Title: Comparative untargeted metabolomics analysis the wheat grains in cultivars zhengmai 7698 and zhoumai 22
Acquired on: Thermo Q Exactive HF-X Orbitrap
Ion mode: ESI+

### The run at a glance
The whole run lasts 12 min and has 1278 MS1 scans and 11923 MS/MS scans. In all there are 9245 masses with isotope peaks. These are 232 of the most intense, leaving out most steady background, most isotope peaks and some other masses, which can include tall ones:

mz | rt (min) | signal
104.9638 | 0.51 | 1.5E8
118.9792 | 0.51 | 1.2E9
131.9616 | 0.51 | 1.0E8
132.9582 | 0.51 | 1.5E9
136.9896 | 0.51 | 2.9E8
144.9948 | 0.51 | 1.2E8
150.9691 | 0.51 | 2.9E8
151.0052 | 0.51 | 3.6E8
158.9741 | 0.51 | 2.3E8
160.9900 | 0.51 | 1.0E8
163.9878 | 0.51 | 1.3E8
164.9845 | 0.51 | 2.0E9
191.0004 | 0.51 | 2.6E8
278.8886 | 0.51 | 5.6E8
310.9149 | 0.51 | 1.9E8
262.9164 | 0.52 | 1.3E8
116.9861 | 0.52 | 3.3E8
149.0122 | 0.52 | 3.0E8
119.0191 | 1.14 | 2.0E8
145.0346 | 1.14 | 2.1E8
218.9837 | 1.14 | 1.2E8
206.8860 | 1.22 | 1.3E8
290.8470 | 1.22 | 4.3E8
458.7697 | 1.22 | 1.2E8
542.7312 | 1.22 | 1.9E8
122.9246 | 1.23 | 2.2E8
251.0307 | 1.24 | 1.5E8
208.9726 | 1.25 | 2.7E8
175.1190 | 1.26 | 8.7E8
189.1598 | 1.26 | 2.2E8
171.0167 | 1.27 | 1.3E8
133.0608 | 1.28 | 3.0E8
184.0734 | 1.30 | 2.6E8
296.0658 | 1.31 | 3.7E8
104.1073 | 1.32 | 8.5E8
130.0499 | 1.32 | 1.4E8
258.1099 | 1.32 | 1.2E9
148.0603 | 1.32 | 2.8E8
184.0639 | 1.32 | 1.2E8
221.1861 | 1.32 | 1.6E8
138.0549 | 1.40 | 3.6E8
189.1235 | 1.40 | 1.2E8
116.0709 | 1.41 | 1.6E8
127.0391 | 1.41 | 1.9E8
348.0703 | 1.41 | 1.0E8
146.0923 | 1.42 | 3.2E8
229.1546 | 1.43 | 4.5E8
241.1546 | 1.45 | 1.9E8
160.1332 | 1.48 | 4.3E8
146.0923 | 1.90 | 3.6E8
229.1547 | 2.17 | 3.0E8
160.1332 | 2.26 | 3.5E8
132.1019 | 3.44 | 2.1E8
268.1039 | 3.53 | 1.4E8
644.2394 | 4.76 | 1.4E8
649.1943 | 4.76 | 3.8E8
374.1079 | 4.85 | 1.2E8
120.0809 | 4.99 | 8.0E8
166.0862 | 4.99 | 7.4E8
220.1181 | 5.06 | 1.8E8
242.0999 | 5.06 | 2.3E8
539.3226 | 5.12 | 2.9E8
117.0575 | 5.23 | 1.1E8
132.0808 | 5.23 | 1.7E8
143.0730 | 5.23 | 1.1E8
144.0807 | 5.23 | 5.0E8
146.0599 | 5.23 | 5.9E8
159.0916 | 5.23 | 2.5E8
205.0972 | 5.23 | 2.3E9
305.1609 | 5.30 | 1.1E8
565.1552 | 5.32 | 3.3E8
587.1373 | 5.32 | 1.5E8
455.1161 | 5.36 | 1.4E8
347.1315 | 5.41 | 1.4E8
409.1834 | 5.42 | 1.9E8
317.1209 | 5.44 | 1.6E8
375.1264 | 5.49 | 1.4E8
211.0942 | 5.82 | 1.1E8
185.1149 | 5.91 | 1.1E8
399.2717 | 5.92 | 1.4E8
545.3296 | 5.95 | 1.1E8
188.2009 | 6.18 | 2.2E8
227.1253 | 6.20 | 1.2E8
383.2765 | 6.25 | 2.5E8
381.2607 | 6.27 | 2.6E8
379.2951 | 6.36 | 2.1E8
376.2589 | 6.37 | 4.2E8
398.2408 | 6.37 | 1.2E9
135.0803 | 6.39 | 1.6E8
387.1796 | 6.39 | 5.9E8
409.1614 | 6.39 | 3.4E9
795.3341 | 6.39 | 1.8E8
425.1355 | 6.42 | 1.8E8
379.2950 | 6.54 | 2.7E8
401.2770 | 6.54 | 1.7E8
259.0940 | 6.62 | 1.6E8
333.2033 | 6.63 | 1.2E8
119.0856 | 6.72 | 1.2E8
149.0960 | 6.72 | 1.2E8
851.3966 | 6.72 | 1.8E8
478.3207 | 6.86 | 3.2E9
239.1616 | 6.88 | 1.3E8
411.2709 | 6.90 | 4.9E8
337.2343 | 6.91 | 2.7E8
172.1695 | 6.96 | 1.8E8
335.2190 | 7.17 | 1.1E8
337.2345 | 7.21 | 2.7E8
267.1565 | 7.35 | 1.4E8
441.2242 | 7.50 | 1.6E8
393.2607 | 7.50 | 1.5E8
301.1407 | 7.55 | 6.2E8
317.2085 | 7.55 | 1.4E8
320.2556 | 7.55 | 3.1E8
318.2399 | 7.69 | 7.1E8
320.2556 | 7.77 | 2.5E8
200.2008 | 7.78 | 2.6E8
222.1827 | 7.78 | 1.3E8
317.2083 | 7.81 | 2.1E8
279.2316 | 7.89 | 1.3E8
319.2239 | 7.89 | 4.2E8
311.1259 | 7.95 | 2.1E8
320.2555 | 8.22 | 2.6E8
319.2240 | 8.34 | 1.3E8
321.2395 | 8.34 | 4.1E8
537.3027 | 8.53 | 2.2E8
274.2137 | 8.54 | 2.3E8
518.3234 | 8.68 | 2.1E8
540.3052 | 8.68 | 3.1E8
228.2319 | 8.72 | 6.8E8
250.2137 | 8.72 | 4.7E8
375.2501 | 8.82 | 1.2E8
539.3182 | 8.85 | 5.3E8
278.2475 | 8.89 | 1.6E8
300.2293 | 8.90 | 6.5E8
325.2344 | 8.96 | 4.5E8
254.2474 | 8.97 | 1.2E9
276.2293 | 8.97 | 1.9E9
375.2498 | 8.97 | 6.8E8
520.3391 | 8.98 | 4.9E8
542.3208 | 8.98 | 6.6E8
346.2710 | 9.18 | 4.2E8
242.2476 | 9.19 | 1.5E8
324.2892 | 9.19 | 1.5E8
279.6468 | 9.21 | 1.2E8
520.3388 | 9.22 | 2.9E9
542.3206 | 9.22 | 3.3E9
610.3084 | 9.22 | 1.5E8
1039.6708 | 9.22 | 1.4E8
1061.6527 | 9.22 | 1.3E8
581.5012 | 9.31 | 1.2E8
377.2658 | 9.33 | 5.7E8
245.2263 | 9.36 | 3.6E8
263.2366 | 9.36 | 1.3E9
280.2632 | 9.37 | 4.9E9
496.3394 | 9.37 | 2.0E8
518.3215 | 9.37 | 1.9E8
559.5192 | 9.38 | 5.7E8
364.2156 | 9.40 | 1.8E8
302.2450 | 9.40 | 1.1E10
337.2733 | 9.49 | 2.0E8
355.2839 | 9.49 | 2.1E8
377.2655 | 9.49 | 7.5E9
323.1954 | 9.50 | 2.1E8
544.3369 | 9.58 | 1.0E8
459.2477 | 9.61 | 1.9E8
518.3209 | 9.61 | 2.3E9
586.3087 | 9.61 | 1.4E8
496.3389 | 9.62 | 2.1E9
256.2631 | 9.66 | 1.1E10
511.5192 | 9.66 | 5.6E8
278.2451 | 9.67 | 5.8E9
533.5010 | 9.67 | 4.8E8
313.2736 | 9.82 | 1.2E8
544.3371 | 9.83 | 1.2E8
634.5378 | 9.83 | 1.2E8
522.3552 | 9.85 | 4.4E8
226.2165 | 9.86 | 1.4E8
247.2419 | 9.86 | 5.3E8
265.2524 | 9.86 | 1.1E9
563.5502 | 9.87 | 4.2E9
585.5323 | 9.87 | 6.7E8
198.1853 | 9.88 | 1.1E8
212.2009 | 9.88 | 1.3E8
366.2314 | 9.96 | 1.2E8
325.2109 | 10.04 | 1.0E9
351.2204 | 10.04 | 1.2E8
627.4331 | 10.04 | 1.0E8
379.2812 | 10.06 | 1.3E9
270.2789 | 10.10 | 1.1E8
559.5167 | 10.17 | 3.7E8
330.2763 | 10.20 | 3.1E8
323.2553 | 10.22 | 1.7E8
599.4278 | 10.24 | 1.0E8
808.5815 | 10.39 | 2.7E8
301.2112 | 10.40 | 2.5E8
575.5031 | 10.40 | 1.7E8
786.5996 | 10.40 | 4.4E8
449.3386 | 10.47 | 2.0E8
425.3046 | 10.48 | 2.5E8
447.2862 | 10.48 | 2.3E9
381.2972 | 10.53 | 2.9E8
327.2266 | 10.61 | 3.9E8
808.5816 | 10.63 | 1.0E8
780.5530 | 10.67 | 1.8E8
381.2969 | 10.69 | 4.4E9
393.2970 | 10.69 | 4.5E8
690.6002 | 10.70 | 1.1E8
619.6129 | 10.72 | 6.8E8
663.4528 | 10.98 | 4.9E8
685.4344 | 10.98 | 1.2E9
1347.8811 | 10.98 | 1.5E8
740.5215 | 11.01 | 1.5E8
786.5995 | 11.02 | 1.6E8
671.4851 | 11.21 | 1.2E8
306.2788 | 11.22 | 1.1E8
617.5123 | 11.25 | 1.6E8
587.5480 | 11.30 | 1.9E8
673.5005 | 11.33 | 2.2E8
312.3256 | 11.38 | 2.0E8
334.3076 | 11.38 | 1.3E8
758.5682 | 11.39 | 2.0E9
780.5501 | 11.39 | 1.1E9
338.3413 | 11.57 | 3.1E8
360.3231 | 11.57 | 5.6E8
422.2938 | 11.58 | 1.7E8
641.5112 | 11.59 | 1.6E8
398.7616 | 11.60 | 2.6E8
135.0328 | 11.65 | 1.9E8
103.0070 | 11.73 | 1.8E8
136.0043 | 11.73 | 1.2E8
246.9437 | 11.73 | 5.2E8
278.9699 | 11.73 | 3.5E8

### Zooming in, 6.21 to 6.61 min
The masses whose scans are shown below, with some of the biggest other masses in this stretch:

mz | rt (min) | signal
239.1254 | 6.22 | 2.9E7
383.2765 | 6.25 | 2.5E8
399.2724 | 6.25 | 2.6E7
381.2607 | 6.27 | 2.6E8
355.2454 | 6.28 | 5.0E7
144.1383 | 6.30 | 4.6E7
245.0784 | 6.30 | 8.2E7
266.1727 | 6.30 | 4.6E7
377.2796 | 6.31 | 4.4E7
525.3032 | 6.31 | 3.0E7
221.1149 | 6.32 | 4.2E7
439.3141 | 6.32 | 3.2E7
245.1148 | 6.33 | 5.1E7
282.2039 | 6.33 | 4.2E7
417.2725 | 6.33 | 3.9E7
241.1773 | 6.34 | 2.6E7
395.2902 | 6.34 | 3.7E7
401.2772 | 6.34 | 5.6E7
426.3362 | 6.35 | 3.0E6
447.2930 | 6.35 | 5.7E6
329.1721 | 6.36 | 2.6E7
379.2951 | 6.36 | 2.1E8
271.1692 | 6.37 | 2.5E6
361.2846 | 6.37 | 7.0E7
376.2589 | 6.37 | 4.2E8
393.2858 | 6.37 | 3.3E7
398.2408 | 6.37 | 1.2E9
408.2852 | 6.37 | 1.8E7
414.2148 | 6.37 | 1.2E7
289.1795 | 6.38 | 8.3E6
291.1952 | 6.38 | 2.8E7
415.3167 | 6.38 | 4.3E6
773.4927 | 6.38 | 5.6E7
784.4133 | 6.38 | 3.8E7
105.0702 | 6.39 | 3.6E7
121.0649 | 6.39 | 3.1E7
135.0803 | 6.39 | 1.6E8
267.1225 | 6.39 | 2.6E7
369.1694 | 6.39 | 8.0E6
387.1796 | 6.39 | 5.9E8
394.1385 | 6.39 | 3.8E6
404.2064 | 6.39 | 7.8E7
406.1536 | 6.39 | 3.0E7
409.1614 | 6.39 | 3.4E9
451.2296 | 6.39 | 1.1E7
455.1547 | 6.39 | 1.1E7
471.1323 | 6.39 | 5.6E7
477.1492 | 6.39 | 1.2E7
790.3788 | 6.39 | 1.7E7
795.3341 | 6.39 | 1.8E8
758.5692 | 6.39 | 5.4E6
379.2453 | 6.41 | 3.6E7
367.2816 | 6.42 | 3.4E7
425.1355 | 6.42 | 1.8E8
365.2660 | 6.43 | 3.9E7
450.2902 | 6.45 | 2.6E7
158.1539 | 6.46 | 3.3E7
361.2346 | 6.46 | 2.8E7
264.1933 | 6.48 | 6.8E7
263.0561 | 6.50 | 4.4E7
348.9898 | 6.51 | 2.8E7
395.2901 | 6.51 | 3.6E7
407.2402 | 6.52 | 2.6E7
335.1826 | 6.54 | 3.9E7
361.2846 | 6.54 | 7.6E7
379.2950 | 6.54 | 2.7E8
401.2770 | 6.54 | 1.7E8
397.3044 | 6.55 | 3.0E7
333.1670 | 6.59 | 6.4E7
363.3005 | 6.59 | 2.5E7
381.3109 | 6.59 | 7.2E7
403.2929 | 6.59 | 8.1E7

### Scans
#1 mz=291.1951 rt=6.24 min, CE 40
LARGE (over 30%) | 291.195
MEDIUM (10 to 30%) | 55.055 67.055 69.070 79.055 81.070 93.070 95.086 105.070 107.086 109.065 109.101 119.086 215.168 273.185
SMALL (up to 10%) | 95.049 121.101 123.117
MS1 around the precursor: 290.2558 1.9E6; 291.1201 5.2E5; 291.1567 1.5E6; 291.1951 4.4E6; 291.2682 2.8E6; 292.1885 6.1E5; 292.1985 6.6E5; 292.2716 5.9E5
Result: Peaks explained: 273.185 C18H25O2+, 109.101 C8H13+, 95.086 C7H11+, 93.070 C7H9+, 81.070 C6H9+, 69.070 C5H9+. The ion is C18H27O3+. Estimated probability 1.00.

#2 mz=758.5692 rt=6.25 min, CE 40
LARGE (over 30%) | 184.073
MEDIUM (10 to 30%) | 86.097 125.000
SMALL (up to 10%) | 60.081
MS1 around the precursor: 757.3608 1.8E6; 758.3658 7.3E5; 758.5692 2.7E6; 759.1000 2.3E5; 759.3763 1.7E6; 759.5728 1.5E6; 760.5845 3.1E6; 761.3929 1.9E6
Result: Assigned ions: 184.073 C5H15NO4P+, 125.000 C2H6O4P+, 86.097 C5H12N+. Level 3: PC 34:2 | C42H80NO8P | [M+H]+. Only the total of carbons and double bonds is known.

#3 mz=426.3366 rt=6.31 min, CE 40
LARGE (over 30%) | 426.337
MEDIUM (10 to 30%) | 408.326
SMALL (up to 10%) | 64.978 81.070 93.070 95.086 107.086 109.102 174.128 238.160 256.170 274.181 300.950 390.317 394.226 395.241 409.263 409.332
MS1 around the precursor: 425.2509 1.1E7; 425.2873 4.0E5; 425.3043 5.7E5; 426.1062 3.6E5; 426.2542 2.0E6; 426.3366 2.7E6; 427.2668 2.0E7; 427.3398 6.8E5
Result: Assigned product ions: 408.326 C28H42NO+, 256.170 C17H22NO+. Ion formula probably C28H44NO2+. Estimated probability 0.63.

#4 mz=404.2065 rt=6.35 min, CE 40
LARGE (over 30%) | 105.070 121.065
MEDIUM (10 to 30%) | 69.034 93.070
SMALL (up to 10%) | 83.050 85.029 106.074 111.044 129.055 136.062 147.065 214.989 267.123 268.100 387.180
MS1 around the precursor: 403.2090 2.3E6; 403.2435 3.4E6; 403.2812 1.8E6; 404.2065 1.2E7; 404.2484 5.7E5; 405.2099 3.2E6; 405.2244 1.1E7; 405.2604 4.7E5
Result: Assigned product ions: 121.065 C8H9O+, 105.070 C8H9+, 93.070 C7H9+, 69.034 C4H5O+. The ion is C22H30NO6+. Estimated probability 1.00.

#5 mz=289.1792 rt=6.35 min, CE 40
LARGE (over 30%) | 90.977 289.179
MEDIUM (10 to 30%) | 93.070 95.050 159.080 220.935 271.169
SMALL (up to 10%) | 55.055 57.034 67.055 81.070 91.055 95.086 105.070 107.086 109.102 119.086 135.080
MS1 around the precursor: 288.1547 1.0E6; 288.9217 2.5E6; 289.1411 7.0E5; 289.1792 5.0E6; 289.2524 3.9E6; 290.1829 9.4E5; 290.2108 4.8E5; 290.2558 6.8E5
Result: Assigned ions: 271.169 C18H23O2+, 159.080 C11H11O+. Ion formula probably C18H25O3+. Estimated probability 0.59. The spectrum may be mixed.

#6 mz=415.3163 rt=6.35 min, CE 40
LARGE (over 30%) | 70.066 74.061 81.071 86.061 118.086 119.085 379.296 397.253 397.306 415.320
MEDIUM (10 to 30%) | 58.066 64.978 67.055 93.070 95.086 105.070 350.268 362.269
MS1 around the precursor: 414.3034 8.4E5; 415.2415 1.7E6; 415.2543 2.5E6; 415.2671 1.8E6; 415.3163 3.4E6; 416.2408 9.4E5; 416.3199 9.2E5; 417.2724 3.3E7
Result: Assigned product ions: 397.306 C22H41N2O4+, 119.085 C9H11+, 118.086 C5H12NO2+, 86.061 C4H8NO+, 74.061 C3H8NO+, 70.066 C4H8N+. Ion formula probably C22H43N2O5+. Estimated probability 0.78. The spectrum may be mixed.

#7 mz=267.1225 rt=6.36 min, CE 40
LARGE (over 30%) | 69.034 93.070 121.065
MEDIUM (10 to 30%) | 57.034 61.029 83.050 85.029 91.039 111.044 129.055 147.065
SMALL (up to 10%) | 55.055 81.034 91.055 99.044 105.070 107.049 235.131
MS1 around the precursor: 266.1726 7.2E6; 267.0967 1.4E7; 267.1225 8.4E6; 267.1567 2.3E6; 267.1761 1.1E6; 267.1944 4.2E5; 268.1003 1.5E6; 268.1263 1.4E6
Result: Fragments: 121.065 C8H9O+, 93.070 C7H9+, 69.034 C4H5O+. The ion is C14H19O5+. Estimated probability 1.00.
Possible structures for C14H20O6 [M+H-H2O]+ (probability): 0.06 Cc1ccc(C2OC(CO)C(O)C(C(O)CO)O2)cc1 | 0.06 Cc1ccc(C2OCC(O)C(C(O)C(O)CO)O2)cc1 | 0.88 none of these

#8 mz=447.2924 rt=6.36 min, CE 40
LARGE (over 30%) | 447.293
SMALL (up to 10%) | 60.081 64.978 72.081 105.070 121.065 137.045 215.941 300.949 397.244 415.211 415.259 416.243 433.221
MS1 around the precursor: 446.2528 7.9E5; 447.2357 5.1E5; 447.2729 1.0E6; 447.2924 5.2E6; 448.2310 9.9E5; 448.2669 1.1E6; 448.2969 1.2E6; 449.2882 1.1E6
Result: By mass alone: 121.065 C8H9O+, 105.070 C8H9+, 72.081 C4H10N+, 60.081 C3H10N+.

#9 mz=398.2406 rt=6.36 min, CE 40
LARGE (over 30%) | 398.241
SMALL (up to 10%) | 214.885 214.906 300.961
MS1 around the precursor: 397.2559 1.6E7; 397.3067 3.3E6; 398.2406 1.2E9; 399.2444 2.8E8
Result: The ion is C21H33N3NaO3+. Another ion of the same compound would help confirm this.

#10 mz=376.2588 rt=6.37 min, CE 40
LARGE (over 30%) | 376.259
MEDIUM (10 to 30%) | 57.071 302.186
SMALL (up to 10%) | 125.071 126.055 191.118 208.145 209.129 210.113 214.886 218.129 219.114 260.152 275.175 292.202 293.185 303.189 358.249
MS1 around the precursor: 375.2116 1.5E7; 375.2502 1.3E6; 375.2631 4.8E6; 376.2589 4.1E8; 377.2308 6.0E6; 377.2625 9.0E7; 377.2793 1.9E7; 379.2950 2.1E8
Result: Elutes with scan 9, and the two masses fit one molecule, C21H33N3O3, as [M+Na]+ there and [M+H]+ here. The ion is then C21H34N3O3+.

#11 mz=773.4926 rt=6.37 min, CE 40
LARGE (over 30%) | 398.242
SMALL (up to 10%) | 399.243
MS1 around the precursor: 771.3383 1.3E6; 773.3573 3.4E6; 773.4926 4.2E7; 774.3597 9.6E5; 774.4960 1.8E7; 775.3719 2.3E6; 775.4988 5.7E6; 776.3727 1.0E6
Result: Appears at about the same time as scan 9, and together they fit one molecule, C21H33N3O3, as [M+Na]+ there and [2M+Na]+ here. [2M+Na]+ of C21H33N3O3; best candidate, uncertain: CC(C)(C)C(=O)Nc1cc(NC(=O)C(C)(C)C)cc(NC(=O)C(C)(C)C)c1. Another ion of the same compound would help confirm this. Estimated probability 0.61.

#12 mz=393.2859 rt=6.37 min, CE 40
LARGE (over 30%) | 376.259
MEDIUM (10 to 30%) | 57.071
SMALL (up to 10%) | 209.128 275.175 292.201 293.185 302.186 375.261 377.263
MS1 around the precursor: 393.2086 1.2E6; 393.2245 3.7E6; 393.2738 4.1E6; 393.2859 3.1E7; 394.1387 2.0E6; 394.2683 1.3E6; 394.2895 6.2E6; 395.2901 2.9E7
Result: Comes out with scan 11, and the two masses fit one molecule, C21H33N3O3, as [2M+Na]+ there and [M+NH4]+ here. Fragments: 376.259 C21H34N3O3+, 209.128 C11H17N2O2+, 57.071 C4H9+. [M+NH4]+ of C21H33N3O3; best candidate, uncertain: CC(C)(C)C(=O)Nc1cc(NC(=O)C(C)(C)C)cc(NC(=O)C(C)(C)C)c1. Estimated probability 0.65.
Possible structures for C21H33N3O3 [M+NH4]+ (probability): 0.65 CC(C)(C)C(=O)Nc1cc(NC(=O)C(C)(C)C)cc(NC(=O)C(C)(C)C)c1 | 0.05 N-[3,5-bis(2-methylbutanoylamino)phenyl]-2-methylbutanamide, CCC(C)C(=O)Nc1cc(NC(=O)C(C)CC)cc(NC(=O)C(C)CC)c1 | 0.30 none of these

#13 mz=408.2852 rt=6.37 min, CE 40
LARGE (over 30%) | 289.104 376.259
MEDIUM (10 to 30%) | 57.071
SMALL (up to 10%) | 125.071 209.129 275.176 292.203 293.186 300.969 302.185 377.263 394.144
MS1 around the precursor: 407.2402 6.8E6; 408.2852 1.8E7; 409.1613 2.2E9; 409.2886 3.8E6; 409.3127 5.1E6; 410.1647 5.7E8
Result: Assigned ions: 376.259 C21H34N3O3+, 209.129 C11H17N2O2+, 57.071 C4H9+. Ion formula probably C22H38N3O4+. Estimated probability 0.51.

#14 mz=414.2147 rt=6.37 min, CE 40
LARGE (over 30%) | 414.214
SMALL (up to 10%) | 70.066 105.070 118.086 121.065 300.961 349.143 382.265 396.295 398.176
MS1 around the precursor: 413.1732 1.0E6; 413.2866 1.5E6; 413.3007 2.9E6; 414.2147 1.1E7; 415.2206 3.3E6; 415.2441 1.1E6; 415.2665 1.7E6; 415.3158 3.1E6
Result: Comes out with scan 11, and the two masses fit one molecule, C21H33N3O3, as [2M+Na]+ there and [M+K]+ here. [M+K]+ of C21H33N3O3; best candidate, uncertain: CC(C)(C)C(=O)Nc1cc(NC(=O)C(C)(C)C)cc(NC(=O)C(C)(C)C)c1. Another ion of the same compound would help confirm this. Estimated probability 0.59.

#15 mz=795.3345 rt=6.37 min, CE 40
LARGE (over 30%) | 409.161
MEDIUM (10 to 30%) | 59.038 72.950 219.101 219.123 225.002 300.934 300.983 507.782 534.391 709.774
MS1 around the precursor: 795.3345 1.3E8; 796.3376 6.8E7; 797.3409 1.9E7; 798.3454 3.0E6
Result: Appears at about the same time as scan 4, and together they fit one molecule, C22H26O6, as [M+NH4]+ there and [2M+Na]+ here. That would make the ion C44H52NaO12+.

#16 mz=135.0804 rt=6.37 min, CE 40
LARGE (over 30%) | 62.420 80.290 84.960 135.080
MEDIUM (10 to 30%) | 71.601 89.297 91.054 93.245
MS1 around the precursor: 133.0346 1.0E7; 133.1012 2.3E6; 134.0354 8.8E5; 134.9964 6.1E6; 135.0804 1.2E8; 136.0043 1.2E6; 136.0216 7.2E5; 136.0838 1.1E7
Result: Ion formula probably C9H11O+. Much of the strong signal is not assigned to this ion.

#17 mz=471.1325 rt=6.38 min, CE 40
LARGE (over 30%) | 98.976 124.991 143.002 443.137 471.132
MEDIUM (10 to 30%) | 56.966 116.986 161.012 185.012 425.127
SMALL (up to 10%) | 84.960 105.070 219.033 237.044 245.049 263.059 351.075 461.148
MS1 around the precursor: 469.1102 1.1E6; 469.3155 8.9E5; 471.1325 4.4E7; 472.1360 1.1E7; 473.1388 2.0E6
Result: Precursor loses CO to 443.137, CH2O2 to 425.127. By mass alone: 105.070 C8H9+.

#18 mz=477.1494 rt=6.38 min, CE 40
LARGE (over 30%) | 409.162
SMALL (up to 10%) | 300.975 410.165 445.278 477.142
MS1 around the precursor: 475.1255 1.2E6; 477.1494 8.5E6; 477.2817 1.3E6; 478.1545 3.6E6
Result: No annotation.

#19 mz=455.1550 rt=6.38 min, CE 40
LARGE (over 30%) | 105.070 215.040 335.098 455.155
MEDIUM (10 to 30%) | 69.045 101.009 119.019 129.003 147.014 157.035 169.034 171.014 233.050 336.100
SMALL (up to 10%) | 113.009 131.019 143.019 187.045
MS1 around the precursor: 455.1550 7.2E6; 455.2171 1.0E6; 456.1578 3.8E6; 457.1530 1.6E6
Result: By mass alone: 105.070 C8H9+, 69.045 C3H5N2+.

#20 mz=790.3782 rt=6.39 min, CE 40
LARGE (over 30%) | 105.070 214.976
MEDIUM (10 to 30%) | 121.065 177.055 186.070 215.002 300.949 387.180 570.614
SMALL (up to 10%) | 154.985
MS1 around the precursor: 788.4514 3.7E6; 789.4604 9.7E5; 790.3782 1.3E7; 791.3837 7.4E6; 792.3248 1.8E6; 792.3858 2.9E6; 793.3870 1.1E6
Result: Comes out with scan 15, and the two masses fit one molecule, C22H26O6, as [2M+Na]+ there and [2M+NH4]+ here. So this ion is probably C44H56NO12+.

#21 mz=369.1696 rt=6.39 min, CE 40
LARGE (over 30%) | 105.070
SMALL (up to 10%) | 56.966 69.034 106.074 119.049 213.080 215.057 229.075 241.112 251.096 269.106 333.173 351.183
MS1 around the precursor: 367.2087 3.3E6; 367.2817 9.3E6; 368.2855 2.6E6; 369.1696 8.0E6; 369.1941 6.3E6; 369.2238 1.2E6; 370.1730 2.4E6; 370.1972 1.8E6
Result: Elutes with scan 15, and the two masses fit one molecule, C22H26O6, as [2M+Na]+ there and [M+H-H2O]+ here. That would make the ion C22H25O5+.

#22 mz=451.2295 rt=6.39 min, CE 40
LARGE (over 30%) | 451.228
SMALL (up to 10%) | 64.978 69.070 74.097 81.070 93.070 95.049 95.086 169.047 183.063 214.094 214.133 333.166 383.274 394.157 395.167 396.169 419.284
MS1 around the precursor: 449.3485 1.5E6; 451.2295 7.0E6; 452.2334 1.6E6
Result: Precursor loses C4H8 to 395.167. By mass alone: 95.086 C7H11+, 95.049 C6H7O+, 81.070 C6H9+, 74.097 C4H12N+, 69.070 C5H9+.

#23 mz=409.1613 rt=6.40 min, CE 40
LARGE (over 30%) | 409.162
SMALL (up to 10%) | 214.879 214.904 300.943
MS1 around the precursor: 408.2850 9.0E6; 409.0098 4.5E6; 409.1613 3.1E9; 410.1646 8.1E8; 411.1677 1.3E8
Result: Appears at about the same time as scan 15, and the two masses fit one molecule, C22H26O6, as [2M+Na]+ there and [M+Na]+ here. The ion is then C22H26NaO6+.

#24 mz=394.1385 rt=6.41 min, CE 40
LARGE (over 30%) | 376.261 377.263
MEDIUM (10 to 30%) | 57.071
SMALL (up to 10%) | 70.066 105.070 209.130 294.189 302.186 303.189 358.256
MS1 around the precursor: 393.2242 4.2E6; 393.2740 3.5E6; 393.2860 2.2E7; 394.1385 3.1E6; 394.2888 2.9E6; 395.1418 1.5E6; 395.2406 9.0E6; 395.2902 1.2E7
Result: By mass alone: 70.066 C4H8N+, 57.071 C4H9+.

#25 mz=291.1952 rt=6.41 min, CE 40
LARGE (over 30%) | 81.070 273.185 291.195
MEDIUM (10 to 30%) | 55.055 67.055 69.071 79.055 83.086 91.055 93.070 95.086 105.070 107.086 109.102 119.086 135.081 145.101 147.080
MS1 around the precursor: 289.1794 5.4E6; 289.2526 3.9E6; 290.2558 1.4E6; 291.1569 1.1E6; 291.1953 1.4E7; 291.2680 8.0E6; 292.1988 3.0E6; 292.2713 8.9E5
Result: Fragments: 273.185 C18H25O2+, 95.086 C7H11+, 81.070 C6H9+, 55.055 C4H7+. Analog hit: FA 18:3;O2 | [M+H-H2O]+ | delta -2.0157 | -H2. (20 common, 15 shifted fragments) That gives C18H27O3+. Treat the relationship as a lead only.

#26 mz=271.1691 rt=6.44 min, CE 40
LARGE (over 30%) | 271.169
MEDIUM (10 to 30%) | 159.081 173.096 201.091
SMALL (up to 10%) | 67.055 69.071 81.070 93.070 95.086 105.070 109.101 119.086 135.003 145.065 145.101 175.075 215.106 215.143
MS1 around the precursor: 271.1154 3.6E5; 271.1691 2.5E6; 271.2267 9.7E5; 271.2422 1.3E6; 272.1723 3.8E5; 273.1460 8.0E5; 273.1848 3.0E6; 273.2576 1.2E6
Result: Assigned ions: 201.091 C13H13O2+, 159.081 C11H11O+. The ion is C18H23O2+. Estimated probability 0.98.

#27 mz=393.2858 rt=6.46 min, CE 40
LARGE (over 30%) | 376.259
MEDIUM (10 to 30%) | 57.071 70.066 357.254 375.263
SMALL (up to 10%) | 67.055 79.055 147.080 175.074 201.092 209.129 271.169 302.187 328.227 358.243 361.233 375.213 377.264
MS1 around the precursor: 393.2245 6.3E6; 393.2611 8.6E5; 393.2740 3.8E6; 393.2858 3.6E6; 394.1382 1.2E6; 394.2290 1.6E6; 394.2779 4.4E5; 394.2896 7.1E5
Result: Comes out with scan 11, and the two masses fit one molecule, C21H33N3O3, as [2M+Na]+ there and [M+NH4]+ here. [M+NH4]+ of C21H33N3O3; best candidate, uncertain: CC(C)(C)C(=O)Nc1cc(NC(=O)C(C)(C)C)cc(NC(=O)C(C)(C)C)c1. Estimated probability 0.61. Likely class: Benzene and substituted derivatives. A better scan would help confirm this. The spectrum may be mixed.
Possible structures for C21H33N3O3 [M+NH4]+ (probability): 0.61 CC(C)(C)C(=O)Nc1cc(NC(=O)C(C)(C)C)cc(NC(=O)C(C)(C)C)c1 | 0.04 N-[3,5-bis(2-methylbutanoylamino)phenyl]-2-methylbutanamide, CCC(C)C(=O)Nc1cc(NC(=O)C(C)CC)cc(NC(=O)C(C)CC)c1 | 0.35 none of these

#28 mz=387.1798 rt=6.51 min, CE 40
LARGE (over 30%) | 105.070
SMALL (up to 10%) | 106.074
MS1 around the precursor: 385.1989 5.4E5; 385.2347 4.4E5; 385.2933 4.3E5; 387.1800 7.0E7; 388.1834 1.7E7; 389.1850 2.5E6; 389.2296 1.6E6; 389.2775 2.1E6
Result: Comes out with scan 15, and the two masses fit one molecule, C22H26O6, as [2M+Na]+ there and [M+H]+ here. [M+H]+ of C22H26O6; best candidate, uncertain: Cc1ccc(C2OC3COC(c4ccc(C)cc4)OC3C(C(O)CO)O2)cc1. Estimated probability 0.59.
Possible structures for C22H26O6 [M+H]+ (probability): 0.59 Cc1ccc(C2OC3COC(c4ccc(C)cc4)OC3C(C(O)CO)O2)cc1 | 0.41 none of these

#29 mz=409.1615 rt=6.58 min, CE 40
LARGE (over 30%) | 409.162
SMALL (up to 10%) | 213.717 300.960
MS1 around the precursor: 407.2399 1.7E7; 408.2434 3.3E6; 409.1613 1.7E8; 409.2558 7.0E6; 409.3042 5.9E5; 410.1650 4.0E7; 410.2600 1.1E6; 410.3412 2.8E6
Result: Elutes with scan 28, and the two masses fit one molecule, C22H26O6, as [M+H]+ there and [M+Na]+ here. The ion is then C22H26NaO6+.

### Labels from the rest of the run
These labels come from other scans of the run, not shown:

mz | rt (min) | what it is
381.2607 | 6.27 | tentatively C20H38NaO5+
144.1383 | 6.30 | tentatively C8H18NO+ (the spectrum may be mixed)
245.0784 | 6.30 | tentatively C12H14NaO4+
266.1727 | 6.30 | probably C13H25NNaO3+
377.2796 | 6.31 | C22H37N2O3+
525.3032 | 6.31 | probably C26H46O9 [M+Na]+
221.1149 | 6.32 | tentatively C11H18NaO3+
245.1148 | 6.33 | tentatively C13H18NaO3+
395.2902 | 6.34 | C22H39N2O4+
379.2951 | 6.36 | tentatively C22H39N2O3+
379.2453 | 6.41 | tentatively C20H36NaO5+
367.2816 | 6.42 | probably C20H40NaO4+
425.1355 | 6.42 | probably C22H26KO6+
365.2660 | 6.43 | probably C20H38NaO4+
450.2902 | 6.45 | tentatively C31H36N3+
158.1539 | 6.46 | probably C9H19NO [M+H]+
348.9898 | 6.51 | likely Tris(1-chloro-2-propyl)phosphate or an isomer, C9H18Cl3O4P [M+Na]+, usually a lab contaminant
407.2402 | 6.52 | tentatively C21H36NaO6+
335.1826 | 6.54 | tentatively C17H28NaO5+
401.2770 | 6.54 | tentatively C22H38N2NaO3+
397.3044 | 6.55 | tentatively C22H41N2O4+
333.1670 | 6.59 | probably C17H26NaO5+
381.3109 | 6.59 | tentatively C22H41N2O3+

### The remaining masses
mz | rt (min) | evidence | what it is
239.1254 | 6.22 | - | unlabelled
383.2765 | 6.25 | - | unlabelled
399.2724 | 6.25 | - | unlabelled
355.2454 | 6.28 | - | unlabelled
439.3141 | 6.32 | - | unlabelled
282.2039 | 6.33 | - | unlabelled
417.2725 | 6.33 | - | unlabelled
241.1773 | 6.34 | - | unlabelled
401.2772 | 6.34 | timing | probably [M+Na]+ of the molecule that gives 379.2951 (tentatively C22H38N2O3)
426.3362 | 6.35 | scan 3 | tentatively C28H44NO2+
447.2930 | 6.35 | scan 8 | unlabelled
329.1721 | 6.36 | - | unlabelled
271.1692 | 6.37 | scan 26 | C18H23O2+
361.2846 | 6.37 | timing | probably [M+H-H2O]+ of the molecule that gives 379.2951 (tentatively C22H38N2O3)
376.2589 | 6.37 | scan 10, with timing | probably [M+H]+ of the molecule that gives 393.2858 (C21H33N3O3), usually a lab contaminant
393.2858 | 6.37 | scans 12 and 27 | tentatively CC(C)(C)C(=O)Nc1cc(NC(=O)C(C)(C)C)cc(NC(=O)C(C)(C)C)c1, C21H33N3O3 [M+NH4]+, usually a lab contaminant
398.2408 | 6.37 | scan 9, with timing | probably [M+Na]+ of the molecule that gives 393.2858 (C21H33N3O3), usually a lab contaminant
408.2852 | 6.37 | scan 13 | tentatively C22H38N3O4+
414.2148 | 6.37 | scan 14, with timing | probably [M+K]+ of the molecule that gives 393.2858 (C21H33N3O3), usually a lab contaminant
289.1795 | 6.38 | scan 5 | tentatively C18H25O3+ (the spectrum may be mixed)
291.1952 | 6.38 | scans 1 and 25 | C18H27O3+
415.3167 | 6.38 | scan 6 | tentatively C22H43N2O5+ (the spectrum may be mixed)
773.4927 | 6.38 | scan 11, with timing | probably [2M+Na]+ of the molecule that gives 393.2858 (C21H33N3O3), usually a lab contaminant
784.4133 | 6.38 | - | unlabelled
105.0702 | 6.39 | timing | probably an in-source fragment of the molecule that gives 387.1796 (C22H26O6)
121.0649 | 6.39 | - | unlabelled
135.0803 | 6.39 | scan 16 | tentatively C9H11O+ (the spectrum may be mixed)
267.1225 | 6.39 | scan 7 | C14H19O5+
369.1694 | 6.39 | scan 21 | probably C22H25O5+
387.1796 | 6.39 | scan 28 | tentatively Cc1ccc(C2OC3COC(c4ccc(C)cc4)OC3C(C(O)CO)O2)cc1, C22H26O6 [M+H]+
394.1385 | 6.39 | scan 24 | unlabelled
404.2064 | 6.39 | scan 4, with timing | probably [M+NH4]+ of the molecule that gives 387.1796 (C22H26O6)
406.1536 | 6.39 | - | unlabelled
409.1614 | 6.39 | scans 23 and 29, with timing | probably [M+Na]+ of the molecule that gives 387.1796 (C22H26O6)
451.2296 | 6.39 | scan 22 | unlabelled
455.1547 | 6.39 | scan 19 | unlabelled
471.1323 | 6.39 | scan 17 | unlabelled
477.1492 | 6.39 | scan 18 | unlabelled
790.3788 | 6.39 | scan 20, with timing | probably [2M+NH4]+ of the molecule that gives 387.1796 (C22H26O6)
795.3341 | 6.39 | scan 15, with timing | probably [2M+Na]+ of the molecule that gives 387.1796 (C22H26O6)
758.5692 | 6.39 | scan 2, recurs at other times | PC 34:2, C42H80NO8P [M+H]+ (perhaps background, or a peak's tail)
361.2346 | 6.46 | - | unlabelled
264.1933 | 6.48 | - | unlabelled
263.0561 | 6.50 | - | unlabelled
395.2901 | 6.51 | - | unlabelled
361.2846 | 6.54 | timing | probably [M+H-2H2O]+ of the molecule that gives 397.3044 (tentatively C22H40N2O4)
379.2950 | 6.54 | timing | probably [M+H-H2O]+ of the molecule that gives 397.3044 (tentatively C22H40N2O4)
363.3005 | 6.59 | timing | probably [M+H-H2O]+ of the molecule that gives 381.3109 (tentatively C22H40N2O3)
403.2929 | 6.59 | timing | probably [M+Na]+ of the molecule that gives 381.3109 (tentatively C22H40N2O3)

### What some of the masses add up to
- At 6.36 min, 3 masses probably come from one molecule, C22H38N2O3: 379.2951 [M+H]+, 401.2772 [M+Na]+ and 361.2846 [M+H-H2O]+.
- At 6.37 min, 5 masses probably come from one molecule, tentatively CC(C)(C)C(=O)Nc1cc(NC(=O)C(C)(C)C)cc(NC(=O)C(C)(C)C)c1 (C21H33N3O3), usually a lab contaminant: 393.2858 [M+NH4]+, 376.2589 [M+H]+, 398.2408 [M+Na]+, 414.2148 [M+K]+ and 773.4927 [2M+Na]+.
- At 6.39 min, 6 masses probably come from one molecule, tentatively Cc1ccc(C2OC3COC(c4ccc(C)cc4)OC3C(C(O)CO)O2)cc1 (C22H26O6): 387.1796 [M+H]+, 409.1614 [M+Na]+, 404.2064 [M+NH4]+, 795.3341 [2M+Na]+, 790.3788 [2M+NH4]+ and 105.0702 fragment.
- At 6.55 min, 3 masses probably come from one molecule, C22H40N2O4: 397.3044 [M+H]+, 379.2950 [M+H-H2O]+ and 361.2846 [M+H-2H2O]+.
- At 6.59 min, 3 masses probably come from one molecule, C22H40N2O3: 381.3109 [M+H]+, 403.2929 [M+Na]+ and 363.3005 [M+H-H2O]+.